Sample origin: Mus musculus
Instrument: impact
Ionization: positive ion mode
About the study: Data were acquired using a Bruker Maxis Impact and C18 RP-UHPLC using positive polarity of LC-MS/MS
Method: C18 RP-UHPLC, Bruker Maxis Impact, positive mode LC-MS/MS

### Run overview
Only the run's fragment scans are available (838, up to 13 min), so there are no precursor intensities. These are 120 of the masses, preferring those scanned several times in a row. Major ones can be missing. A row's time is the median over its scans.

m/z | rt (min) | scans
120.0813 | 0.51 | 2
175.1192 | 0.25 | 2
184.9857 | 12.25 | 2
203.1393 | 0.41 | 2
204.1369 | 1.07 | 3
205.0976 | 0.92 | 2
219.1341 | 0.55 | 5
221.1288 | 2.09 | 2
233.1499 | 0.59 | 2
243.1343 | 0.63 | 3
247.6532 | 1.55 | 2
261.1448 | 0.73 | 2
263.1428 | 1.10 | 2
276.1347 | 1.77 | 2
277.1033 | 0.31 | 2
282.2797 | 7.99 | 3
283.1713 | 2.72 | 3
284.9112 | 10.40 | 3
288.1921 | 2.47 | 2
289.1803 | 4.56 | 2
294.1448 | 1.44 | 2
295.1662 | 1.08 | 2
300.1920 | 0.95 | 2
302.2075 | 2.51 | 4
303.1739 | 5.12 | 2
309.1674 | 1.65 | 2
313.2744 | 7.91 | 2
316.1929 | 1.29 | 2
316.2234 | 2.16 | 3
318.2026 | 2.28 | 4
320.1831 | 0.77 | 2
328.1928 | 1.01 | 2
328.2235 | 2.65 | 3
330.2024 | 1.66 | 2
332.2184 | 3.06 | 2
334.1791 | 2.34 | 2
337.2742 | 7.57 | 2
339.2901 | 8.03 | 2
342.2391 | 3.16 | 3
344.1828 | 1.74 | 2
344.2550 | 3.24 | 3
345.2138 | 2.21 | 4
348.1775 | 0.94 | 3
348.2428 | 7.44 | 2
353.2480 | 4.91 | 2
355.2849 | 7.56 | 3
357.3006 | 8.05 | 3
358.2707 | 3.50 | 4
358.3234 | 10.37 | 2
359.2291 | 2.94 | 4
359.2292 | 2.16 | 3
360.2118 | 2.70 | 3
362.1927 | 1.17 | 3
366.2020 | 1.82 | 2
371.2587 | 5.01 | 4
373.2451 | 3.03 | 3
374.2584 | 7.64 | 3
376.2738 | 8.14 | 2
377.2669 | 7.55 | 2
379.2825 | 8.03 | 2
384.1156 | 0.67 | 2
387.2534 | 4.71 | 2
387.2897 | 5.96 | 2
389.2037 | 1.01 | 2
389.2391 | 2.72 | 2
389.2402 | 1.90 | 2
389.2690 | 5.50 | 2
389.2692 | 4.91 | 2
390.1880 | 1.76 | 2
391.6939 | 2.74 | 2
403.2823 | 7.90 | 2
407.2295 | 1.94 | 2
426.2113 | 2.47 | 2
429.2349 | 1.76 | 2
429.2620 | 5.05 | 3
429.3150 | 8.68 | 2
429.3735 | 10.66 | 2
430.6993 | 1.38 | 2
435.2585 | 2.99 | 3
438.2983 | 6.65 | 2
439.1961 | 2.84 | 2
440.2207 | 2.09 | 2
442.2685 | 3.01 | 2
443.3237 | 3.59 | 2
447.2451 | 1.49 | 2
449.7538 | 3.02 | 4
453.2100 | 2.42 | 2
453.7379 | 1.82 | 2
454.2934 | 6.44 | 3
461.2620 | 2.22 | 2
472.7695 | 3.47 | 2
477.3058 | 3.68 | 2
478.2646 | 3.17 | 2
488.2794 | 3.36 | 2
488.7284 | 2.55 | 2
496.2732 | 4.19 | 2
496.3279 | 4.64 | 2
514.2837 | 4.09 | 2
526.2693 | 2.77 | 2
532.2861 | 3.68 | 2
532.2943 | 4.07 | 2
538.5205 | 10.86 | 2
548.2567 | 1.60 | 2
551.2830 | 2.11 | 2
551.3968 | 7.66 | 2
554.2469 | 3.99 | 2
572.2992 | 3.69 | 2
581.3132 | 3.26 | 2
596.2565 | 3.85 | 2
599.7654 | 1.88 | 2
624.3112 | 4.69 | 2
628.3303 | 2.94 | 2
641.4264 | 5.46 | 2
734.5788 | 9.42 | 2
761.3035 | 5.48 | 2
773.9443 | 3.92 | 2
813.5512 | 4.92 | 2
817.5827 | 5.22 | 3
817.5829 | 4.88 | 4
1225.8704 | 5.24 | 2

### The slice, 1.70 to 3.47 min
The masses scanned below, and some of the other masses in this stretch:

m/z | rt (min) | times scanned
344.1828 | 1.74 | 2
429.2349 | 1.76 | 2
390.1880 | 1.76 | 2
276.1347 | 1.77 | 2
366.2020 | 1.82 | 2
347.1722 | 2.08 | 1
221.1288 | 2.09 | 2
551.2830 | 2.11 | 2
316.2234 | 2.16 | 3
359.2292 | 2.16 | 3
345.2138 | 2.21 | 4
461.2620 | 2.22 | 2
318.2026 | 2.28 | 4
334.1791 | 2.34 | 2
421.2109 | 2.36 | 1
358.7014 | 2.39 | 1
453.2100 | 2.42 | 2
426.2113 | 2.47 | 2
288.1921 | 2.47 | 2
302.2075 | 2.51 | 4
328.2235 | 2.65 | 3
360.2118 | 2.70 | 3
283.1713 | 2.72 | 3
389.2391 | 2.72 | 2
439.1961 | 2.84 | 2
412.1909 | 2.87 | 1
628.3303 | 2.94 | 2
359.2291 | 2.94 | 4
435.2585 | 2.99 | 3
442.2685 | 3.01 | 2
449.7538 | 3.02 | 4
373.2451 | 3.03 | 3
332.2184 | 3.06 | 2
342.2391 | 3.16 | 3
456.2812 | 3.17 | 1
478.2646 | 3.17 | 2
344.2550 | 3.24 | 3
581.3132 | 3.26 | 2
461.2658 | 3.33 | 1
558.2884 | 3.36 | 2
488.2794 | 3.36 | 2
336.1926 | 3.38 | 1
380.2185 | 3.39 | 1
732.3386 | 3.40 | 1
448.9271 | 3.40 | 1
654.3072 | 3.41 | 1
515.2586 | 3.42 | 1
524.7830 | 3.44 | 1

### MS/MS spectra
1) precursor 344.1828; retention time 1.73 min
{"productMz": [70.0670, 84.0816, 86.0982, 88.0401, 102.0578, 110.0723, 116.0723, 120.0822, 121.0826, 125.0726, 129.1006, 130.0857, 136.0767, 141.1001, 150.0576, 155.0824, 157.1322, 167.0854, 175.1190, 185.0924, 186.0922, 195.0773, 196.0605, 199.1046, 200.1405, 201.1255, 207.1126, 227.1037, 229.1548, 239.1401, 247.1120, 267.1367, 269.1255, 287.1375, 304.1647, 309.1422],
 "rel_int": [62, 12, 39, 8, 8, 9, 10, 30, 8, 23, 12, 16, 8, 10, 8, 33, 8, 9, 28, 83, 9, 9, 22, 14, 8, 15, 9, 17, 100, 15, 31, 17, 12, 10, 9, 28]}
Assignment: Tentative composition C15H26N3O6+.
Peak assignments:
m/z 269.1255 C13H19NO5+•
m/z 239.1401 C12H19N2O3+
m/z 229.1548 C11H21N2O3+
m/z 227.1037 C10H15N2O4+
m/z 207.1126 C11H15N2O2+
m/z 200.1405 C9H18N3O2+
m/z 196.0605 C9H10NO4+
m/z 195.0773 C9H11N2O3+
m/z 186.0922 C12H12NO+
m/z 185.0924 C8H13N2O3+
m/z 167.0854 C13H11+
m/z 155.0824 C7H11N2O2+
m/z 130.0857 C6H12NO2+
m/z 110.0723 C5H8N3+
m/z 88.0401 C3H6NO2+
m/z 84.0816 C5H10N+
Candidates for C15H25N3O6 [M+H]+, with the chance of each:
Asp-Pro-Ile, CCC(C)C(NC(=O)C1CCCN1C(=O)C(N)CC(=O)O)C(=O)O, p=40%
none of these, p=60%

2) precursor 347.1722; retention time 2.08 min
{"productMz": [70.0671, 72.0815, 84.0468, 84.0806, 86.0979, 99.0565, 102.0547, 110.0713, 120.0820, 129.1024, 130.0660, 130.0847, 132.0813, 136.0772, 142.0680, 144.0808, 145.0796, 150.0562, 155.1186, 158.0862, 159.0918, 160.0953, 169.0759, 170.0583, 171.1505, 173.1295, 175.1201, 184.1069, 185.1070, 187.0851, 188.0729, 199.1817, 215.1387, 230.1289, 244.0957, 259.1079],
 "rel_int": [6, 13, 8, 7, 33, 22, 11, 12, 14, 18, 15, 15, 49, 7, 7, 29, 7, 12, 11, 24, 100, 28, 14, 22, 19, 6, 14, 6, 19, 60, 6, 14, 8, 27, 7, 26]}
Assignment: Likely CC(N)C(=O)NC(Cc1c[nH]c2ccccc12)C(=O)NC(C)C(=O)O or a close isomer (C17H22N4O4, [M+H]+).
Peak assignments:
m/z 259.1079 C14H15N2O3+
m/z 230.1289 C13H16N3O+
m/z 215.1387 C10H19N2O3+
m/z 185.1070 C12H13N2+
m/z 175.1201 C6H15N4O2+
m/z 173.1295 C8H17N2O2+
m/z 171.1505 C9H19N2O+
m/z 169.0759 C11H9N2+
m/z 159.0918 C10H11N2+
m/z 155.1186 C8H15N2O+
m/z 150.0562 C8H8NO2+
m/z 144.0808 C10H10N+
m/z 132.0813 C9H10N+
m/z 130.0660 C9H8N+
m/z 110.0713 C5H8N3+
m/z 102.0547 C4H8NO2+
m/z 99.0565 C4H7N2O+
m/z 84.0806 C5H10N+
m/z 72.0815 C4H10N+

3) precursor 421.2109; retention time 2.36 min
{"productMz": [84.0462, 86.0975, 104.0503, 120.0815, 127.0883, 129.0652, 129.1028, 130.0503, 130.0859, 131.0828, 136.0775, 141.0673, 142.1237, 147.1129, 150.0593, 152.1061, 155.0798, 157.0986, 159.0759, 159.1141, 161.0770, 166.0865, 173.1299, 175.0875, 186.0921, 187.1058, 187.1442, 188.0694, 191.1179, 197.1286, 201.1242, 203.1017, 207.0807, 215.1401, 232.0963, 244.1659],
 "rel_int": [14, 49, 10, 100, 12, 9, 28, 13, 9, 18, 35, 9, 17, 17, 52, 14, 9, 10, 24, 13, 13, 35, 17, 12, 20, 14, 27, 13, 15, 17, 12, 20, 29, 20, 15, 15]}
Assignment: Low-mass fragments fit 147.1129 C6H15N2O2+, 142.1237 C8H16NO+, 130.0503 C5H8NO3+, 104.0503 C7H6N+.

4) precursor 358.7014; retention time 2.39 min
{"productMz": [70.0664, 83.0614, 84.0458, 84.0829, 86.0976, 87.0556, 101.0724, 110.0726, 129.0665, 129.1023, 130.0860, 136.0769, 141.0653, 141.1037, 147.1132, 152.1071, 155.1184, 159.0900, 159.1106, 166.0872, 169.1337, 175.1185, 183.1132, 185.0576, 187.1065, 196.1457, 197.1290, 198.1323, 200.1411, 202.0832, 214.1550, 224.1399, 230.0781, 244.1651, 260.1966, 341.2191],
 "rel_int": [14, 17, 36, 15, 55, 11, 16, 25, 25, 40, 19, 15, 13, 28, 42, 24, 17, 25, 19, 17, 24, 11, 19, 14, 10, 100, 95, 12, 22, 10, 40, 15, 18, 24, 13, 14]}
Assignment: Low-mass fragments fit 155.1184 C8H15N2O+, 152.1071 C9H14NO+, 147.1132 C6H15N2O2+, 129.0665 C5H9N2O2+, 87.0556 C3H7N2O+.

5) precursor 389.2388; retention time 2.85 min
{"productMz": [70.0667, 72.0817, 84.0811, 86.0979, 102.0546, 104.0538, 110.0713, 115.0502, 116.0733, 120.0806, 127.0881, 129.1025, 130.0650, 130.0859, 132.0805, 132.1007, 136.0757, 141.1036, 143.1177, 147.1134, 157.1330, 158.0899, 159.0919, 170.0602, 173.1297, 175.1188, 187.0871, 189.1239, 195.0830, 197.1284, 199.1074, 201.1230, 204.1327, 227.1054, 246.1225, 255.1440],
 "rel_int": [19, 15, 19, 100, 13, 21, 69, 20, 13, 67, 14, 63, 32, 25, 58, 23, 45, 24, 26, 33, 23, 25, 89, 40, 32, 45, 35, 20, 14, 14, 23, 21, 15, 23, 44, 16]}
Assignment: Low-mass fragments fit 159.0919 C10H11N2+, 147.1134 C6H15N2O2+, 132.0805 C9H10N+, 130.0650 C9H8N+, 115.0502 C4H7N2O2+, 110.0713 C5H8N3+, 102.0546 C4H8NO2+, 84.0811 C5H10N+. Possible markers: 159.0919 (tryptophan immonium), 130.0650 (indole methylene), 110.0713 (histidine immonium).

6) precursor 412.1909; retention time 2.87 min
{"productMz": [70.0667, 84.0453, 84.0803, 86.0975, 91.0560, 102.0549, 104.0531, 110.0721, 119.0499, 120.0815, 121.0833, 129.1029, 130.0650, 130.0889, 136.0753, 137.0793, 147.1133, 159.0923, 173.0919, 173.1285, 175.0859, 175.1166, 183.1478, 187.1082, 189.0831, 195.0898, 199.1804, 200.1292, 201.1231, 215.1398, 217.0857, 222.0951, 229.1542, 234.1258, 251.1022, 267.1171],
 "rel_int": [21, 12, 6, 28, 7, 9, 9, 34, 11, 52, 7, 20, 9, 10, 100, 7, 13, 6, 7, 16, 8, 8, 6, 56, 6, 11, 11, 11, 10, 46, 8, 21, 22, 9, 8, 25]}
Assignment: Low-mass fragments fit 173.0919 C7H13N2O3+, 159.0923 C10H11N2+, 147.1133 C6H15N2O2+, 130.0650 C9H8N+, 102.0549 C4H8NO2+.

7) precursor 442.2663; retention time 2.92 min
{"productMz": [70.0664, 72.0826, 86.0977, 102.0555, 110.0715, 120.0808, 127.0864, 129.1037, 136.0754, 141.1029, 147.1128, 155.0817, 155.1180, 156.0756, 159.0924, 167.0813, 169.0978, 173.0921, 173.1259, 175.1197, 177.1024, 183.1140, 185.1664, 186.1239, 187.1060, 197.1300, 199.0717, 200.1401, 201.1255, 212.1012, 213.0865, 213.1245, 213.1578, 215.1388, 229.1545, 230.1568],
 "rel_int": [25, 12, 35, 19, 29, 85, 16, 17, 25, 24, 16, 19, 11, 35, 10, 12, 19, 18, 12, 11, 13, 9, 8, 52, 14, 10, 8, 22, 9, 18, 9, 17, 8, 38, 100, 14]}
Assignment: C20H36N5O6+; most likely C20H35N5O6 as [M+H]+. No structure assigned. A better scan would help confirm this.
Peak assignments:
m/z 229.1545 C11H21N2O3+
m/z 215.1388 C10H19N2O3+
m/z 213.1245 C10H17N2O3+
m/z 200.1401 C9H18N3O2+
m/z 199.0717 C8H11N2O4+
m/z 186.1239 C8H16N3O2+
m/z 183.1140 C9H15N2O2+
m/z 177.1024 C10H13N2O+
m/z 175.1197 C6H15N4O2+
m/z 173.0921 C7H13N2O3+
m/z 169.0978 C8H13N2O2+
m/z 167.0813 C8H11N2O2+
m/z 159.0924 C10H11N2+
m/z 155.1180 C8H15N2O+
m/z 155.0817 C7H11N2O2+
m/z 147.1128 C6H15N2O2+
m/z 141.1029 C7H13N2O+
m/z 127.0864 C6H11N2O+
m/z 110.0715 C5H8N3+
m/z 102.0555 C4H8NO2+
Candidates for C20H35N5O6 [M+H]+, with the chance of each:
CCC(C)C(NC(=O)C1CCCN1C(=O)C(NC(=O)C(N)CC(N)=O)C(C)C)C(=O)O (in silico), p=6%
CC(C)CC(NC(=O)C1CCCN1C(=O)C(NC(=O)C(N)CC(N)=O)C(C)C)C(=O)O (in silico), p=4%
none of these, p=90%

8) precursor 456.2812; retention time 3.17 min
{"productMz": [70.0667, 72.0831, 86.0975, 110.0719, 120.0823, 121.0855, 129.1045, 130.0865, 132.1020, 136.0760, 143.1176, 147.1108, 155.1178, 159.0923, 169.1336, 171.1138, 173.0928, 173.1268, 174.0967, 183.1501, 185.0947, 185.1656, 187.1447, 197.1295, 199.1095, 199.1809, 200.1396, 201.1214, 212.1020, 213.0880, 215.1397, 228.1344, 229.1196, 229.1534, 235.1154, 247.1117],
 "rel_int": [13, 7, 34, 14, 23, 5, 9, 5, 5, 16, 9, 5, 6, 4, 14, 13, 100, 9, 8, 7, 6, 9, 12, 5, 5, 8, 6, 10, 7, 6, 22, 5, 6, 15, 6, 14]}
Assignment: Composition C21H38N5O6+; not identified further. A better scan would help confirm this.
Peak assignments:
m/z 247.1117 C18H15O+
m/z 229.1196 C10H17N2O4+
m/z 228.1344 C10H18N3O3+
m/z 215.1397 C10H19N2O3+
m/z 213.0880 C9H13N2O4+
m/z 200.1396 C9H18N3O2+
m/z 199.1809 C11H23N2O+
m/z 197.1295 C10H17N2O2+
m/z 187.1447 C9H19N2O2+
m/z 185.1656 C10H21N2O+
m/z 183.1501 C10H19N2O+
m/z 173.0928 C7H13N2O3+
m/z 171.1138 C8H15N2O2+
m/z 169.1336 C9H17N2O+
m/z 159.0923 C10H11N2+
m/z 155.1178 C8H15N2O+
m/z 143.1176 C7H15N2O+
m/z 132.1020 C6H14NO2+
m/z 130.0865 C6H12NO2+
m/z 110.0719 C5H8N3+
m/z 86.0975 C5H12N+

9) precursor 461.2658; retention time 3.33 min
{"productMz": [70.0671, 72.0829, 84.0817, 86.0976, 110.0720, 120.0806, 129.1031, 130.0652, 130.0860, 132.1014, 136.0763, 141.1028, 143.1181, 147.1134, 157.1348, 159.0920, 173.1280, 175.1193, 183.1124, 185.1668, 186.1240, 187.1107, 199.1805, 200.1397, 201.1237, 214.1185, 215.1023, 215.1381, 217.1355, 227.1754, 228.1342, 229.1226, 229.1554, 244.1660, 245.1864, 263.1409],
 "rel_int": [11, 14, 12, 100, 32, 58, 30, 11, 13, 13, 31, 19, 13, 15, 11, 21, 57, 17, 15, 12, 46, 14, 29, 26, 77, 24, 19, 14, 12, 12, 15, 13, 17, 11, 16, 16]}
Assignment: Low-mass fragments fit 159.0920 C10H11N2+, 147.1134 C6H15N2O2+, 143.1181 C7H15N2O+, 141.1028 C7H13N2O+, 130.0652 C9H8N+. Possible markers: 159.0920 (tryptophan immonium).

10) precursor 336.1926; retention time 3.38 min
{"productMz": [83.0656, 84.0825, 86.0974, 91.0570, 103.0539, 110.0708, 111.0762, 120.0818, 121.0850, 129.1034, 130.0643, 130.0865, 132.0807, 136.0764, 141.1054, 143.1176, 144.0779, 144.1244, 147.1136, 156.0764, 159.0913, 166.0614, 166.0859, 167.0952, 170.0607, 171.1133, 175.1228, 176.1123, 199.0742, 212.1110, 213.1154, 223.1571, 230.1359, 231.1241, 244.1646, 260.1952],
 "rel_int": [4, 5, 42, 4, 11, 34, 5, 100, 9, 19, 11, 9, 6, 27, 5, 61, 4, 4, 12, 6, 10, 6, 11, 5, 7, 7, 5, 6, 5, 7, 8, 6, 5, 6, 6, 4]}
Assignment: [M+H]+ of C17H25N3O4; a weak lead is Gly-Leu-Phe, CC(C)CC(NC(=O)CN)C(=O)NC(Cc1ccccc1)C(=O)O or something close to it.
Peak assignments:
m/z 175.1228 C11H15N2+
m/z 171.1133 C8H15N2O2+
m/z 170.0607 C11H8NO+
m/z 166.0859 C9H12NO2+
m/z 166.0614 C7H8N3O2+
m/z 159.0913 C10H11N2+
m/z 156.0764 C6H10N3O2+
m/z 147.1136 C6H15N2O2+
m/z 144.0779 C5H10N3O2+
m/z 143.1176 C7H15N2O+
m/z 132.0807 C9H10N+
m/z 130.0865 C6H12NO2+
m/z 110.0708 C5H8N3+
m/z 103.0539 C8H7+
m/z 86.0974 C5H12N+
Candidates for C17H25N3O4 [M+H]+, with the chance of each:
Gly-Leu-Phe, CC(C)CC(NC(=O)CN)C(=O)NC(Cc1ccccc1)C(=O)O, p=19%
Leu-Gly-Phe, CC(C)CC(N)C(=O)NCC(=O)NC(Cc1ccccc1)C(=O)O, p=6%
Gly-Ile-Phe, CCC(C)C(NC(=O)CN)C(=O)NC(Cc1ccccc1)C(=O)O, p=6%
Gly-Phe-Leu, CC(C)CC(NC(=O)C(Cc1ccccc1)NC(=O)CN)C(=O)O, p=3%
none of these, p=66%

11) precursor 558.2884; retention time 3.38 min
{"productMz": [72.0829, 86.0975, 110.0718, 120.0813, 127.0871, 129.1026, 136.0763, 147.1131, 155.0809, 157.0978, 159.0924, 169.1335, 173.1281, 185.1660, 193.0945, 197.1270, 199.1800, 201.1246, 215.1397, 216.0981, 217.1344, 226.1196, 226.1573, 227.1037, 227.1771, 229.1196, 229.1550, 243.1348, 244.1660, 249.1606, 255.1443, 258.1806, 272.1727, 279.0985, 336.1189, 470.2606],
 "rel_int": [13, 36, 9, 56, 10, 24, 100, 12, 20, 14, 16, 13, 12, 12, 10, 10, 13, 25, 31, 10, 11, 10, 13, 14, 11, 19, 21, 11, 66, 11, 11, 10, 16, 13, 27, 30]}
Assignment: Tentative composition C26H41N5NaO7+. The call may need more than this one scan.
Peak assignments:
m/z 279.0985 C13H15N2O5+
m/z 272.1727 C11H22N5O3+
m/z 249.1606 C14H21N2O2+
m/z 244.1660 C11H22N3O3+
m/z 243.1348 C11H19N2O4+
m/z 229.1550 C11H21N2O3+
m/z 227.1037 C10H15N2O4+
m/z 226.1573 C14H21NNa+
m/z 226.1196 C10H16N3O3+
m/z 217.1344 C13H17N2O+
m/z 216.0981 C8H14N3O4+
m/z 215.1397 C10H19N2O3+
m/z 197.1270 C8H18N2NaO2+
m/z 185.1660 C10H21N2O+
m/z 173.1281 C8H17N2O2+
m/z 169.1335 C9H17N2O+
m/z 159.0924 C10H11N2+
m/z 157.0978 C7H13N2O2+
m/z 147.1131 C6H15N2O2+
m/z 127.0871 C6H11N2O+
m/z 110.0718 C5H8N3+
m/z 86.0975 C5H12N+

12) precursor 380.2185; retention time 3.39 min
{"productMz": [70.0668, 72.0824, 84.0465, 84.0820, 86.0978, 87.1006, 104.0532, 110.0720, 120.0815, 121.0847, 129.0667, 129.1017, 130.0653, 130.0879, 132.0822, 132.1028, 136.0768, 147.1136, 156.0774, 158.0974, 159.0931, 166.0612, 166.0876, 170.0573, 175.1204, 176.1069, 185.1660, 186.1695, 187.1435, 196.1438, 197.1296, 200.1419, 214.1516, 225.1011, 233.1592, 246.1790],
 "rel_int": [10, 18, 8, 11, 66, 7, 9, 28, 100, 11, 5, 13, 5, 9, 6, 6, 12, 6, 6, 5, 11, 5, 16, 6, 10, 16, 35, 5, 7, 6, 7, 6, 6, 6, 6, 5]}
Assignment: [M+H]+ of C19H29N3O5; a weak lead is Thr-Leu-Phe, CC(C)CC(NC(=O)C(N)C(C)O)C(=O)NC(Cc1ccccc1)C(=O)O or something close to it. Class: Polypeptides. A better scan would help confirm this.
Peak assignments:
m/z 197.1296 C10H17N2O2+
m/z 185.1660 C10H21N2O+
m/z 176.1069 C11H14NO+
m/z 170.0573 C6H8N3O3+
m/z 166.0876 C9H12NO2+
m/z 166.0612 C7H8N3O2+
m/z 159.0931 C10H11N2+
m/z 158.0974 C11H12N+
m/z 156.0774 C6H10N3O2+
m/z 147.1136 C6H15N2O2+
m/z 132.1028 C6H14NO2+
m/z 130.0653 C9H8N+
m/z 129.0667 C5H9N2O2+
m/z 110.0720 C5H8N3+
Candidates for C19H29N3O5 [M+H]+, with the chance of each:
Thr-Leu-Phe, CC(C)CC(NC(=O)C(N)C(C)O)C(=O)NC(Cc1ccccc1)C(=O)O, p=9%
Thr-Phe-Leu, CC(C)CC(NC(=O)C(Cc1ccccc1)NC(=O)C(N)C(C)O)C(=O)O, p=5%
Thr-Phe-Ile, CCC(C)C(NC(=O)C(Cc1ccccc1)NC(=O)C(N)C(C)O)C(=O)O, p=4%
Thr-Ile-Phe, CCC(C)C(NC(=O)C(N)C(C)O)C(=O)NC(Cc1ccccc1)C(=O)O, p=4%
none of these, p=78%

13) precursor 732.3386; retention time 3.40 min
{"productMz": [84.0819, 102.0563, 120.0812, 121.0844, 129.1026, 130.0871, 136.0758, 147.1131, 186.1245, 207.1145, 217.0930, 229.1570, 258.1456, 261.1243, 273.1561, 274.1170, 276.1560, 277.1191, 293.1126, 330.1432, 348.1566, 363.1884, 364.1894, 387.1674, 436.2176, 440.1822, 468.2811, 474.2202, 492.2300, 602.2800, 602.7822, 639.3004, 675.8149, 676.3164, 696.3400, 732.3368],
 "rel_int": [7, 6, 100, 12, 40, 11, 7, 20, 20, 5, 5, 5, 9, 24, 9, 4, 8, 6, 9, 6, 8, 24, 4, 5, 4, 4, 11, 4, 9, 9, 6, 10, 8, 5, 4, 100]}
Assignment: Low-mass fragments fit 147.1131 C6H15N2O2+, 130.0871 C6H12NO2+.

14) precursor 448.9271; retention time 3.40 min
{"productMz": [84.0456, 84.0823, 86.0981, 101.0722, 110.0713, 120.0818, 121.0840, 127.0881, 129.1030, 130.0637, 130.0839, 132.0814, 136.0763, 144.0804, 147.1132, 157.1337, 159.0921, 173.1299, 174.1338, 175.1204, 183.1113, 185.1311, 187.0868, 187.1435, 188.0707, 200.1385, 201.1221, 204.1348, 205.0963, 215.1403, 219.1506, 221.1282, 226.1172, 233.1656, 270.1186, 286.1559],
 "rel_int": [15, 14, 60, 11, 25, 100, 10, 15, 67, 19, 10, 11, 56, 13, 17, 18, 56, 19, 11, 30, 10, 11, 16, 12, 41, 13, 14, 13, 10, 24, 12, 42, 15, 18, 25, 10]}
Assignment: Low-mass fragments fit 159.0921 C10H11N2+, 157.1337 C8H17N2O+, 147.1132 C6H15N2O2+, 132.0814 C9H10N+, 110.0713 C5H8N3+. Possible markers: 159.0921 (tryptophan immonium), 110.0713 (histidine immonium).

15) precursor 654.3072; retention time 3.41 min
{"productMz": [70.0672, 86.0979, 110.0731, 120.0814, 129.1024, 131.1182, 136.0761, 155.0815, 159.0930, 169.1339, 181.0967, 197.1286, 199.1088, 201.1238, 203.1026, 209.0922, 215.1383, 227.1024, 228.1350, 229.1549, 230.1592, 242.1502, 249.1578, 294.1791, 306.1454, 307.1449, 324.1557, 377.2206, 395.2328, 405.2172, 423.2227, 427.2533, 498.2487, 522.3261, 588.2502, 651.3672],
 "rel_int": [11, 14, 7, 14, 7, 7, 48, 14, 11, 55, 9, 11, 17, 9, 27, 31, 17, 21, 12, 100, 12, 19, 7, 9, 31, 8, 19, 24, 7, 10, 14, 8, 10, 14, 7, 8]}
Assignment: Low-mass fragments fit 169.1339 C9H17N2O+, 131.1182 C6H15N2O+.

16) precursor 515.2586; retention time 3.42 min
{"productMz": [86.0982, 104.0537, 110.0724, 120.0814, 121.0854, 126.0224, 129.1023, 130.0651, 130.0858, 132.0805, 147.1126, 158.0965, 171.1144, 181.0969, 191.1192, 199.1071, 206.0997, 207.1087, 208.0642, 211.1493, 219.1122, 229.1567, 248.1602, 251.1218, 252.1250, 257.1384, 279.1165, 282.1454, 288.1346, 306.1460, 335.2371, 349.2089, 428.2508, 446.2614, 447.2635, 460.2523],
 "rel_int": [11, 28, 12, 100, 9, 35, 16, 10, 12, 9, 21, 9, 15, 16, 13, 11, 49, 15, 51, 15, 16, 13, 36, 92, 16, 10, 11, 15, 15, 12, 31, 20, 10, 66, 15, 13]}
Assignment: Low-mass fragments fit 158.0965 C11H12N+, 147.1126 C6H15N2O2+, 132.0805 C9H10N+, 130.0651 C9H8N+.

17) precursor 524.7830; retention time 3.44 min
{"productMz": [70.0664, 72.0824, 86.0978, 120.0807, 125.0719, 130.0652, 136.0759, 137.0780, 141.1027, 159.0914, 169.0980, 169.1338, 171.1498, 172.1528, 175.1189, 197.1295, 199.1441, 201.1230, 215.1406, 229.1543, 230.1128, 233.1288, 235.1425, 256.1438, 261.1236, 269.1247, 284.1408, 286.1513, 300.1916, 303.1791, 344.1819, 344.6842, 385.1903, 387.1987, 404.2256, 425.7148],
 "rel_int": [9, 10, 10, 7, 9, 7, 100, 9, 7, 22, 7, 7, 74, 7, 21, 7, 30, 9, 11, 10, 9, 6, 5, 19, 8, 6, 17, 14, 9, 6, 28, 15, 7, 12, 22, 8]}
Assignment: Low-mass fragments fit 171.1498 C9H19N2O+, 169.1338 C9H17N2O+, 169.0980 C8H13N2O2+, 141.1027 C7H13N2O+, 130.0652 C9H8N+, 125.0719 C6H9N2O+.

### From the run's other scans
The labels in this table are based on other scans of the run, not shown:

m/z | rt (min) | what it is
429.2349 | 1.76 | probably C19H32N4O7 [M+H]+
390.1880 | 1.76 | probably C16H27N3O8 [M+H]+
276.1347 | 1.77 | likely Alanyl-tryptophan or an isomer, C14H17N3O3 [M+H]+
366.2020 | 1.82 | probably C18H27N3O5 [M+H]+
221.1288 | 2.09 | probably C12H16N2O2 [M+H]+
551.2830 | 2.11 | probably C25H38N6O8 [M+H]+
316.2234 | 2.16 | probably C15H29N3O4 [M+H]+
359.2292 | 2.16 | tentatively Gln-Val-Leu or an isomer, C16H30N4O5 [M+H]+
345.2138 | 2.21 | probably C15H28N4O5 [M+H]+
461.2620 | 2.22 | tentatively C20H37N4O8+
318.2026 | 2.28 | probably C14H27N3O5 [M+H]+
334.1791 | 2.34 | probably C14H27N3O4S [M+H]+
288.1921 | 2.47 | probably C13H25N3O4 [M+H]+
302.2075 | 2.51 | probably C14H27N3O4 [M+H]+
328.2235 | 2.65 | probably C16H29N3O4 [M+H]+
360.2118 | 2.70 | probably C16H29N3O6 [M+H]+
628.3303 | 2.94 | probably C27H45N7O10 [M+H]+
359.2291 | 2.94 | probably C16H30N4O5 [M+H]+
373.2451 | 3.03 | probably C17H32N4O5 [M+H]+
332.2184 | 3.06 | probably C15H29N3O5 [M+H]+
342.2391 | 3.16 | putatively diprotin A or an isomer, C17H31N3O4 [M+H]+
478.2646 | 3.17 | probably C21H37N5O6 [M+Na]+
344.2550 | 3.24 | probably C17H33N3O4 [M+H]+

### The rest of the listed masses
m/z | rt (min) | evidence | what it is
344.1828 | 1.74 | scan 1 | tentatively C15H26N3O6+
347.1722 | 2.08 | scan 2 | likely CC(N)C(=O)NC(Cc1c[nH]c2ccccc12)C(=O)NC(C)C(=O)O or an isomer, C17H22N4O4 [M+H]+
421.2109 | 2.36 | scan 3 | unknown
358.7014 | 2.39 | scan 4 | unknown
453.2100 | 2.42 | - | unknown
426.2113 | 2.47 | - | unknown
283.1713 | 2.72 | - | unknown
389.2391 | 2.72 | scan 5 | unknown
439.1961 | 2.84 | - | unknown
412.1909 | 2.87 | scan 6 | unknown
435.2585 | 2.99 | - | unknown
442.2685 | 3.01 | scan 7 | probably C20H35N5O6 [M+H]+
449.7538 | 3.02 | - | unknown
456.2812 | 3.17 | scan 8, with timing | probably [M+H]+ of the molecule that gives 478.2646 (C21H37N5O6)
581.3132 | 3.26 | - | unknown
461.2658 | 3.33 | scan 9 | unknown
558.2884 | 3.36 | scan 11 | tentatively C26H41N5NaO7+
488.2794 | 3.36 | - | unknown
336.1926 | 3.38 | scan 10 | tentatively Gly-Leu-Phe or an isomer, C17H25N3O4 [M+H]+
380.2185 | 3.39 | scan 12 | tentatively Thr-Leu-Phe or an isomer, C19H29N3O5 [M+H]+
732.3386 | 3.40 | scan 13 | unknown
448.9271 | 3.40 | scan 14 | unknown
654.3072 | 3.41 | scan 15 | unknown
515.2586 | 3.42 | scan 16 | unknown
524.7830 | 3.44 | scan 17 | unknown

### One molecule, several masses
- At 3.17 min, 2 masses probably come from one molecule, C21H37N5O6: 478.2646 [M+Na]+ and 456.2812 [M+H]+.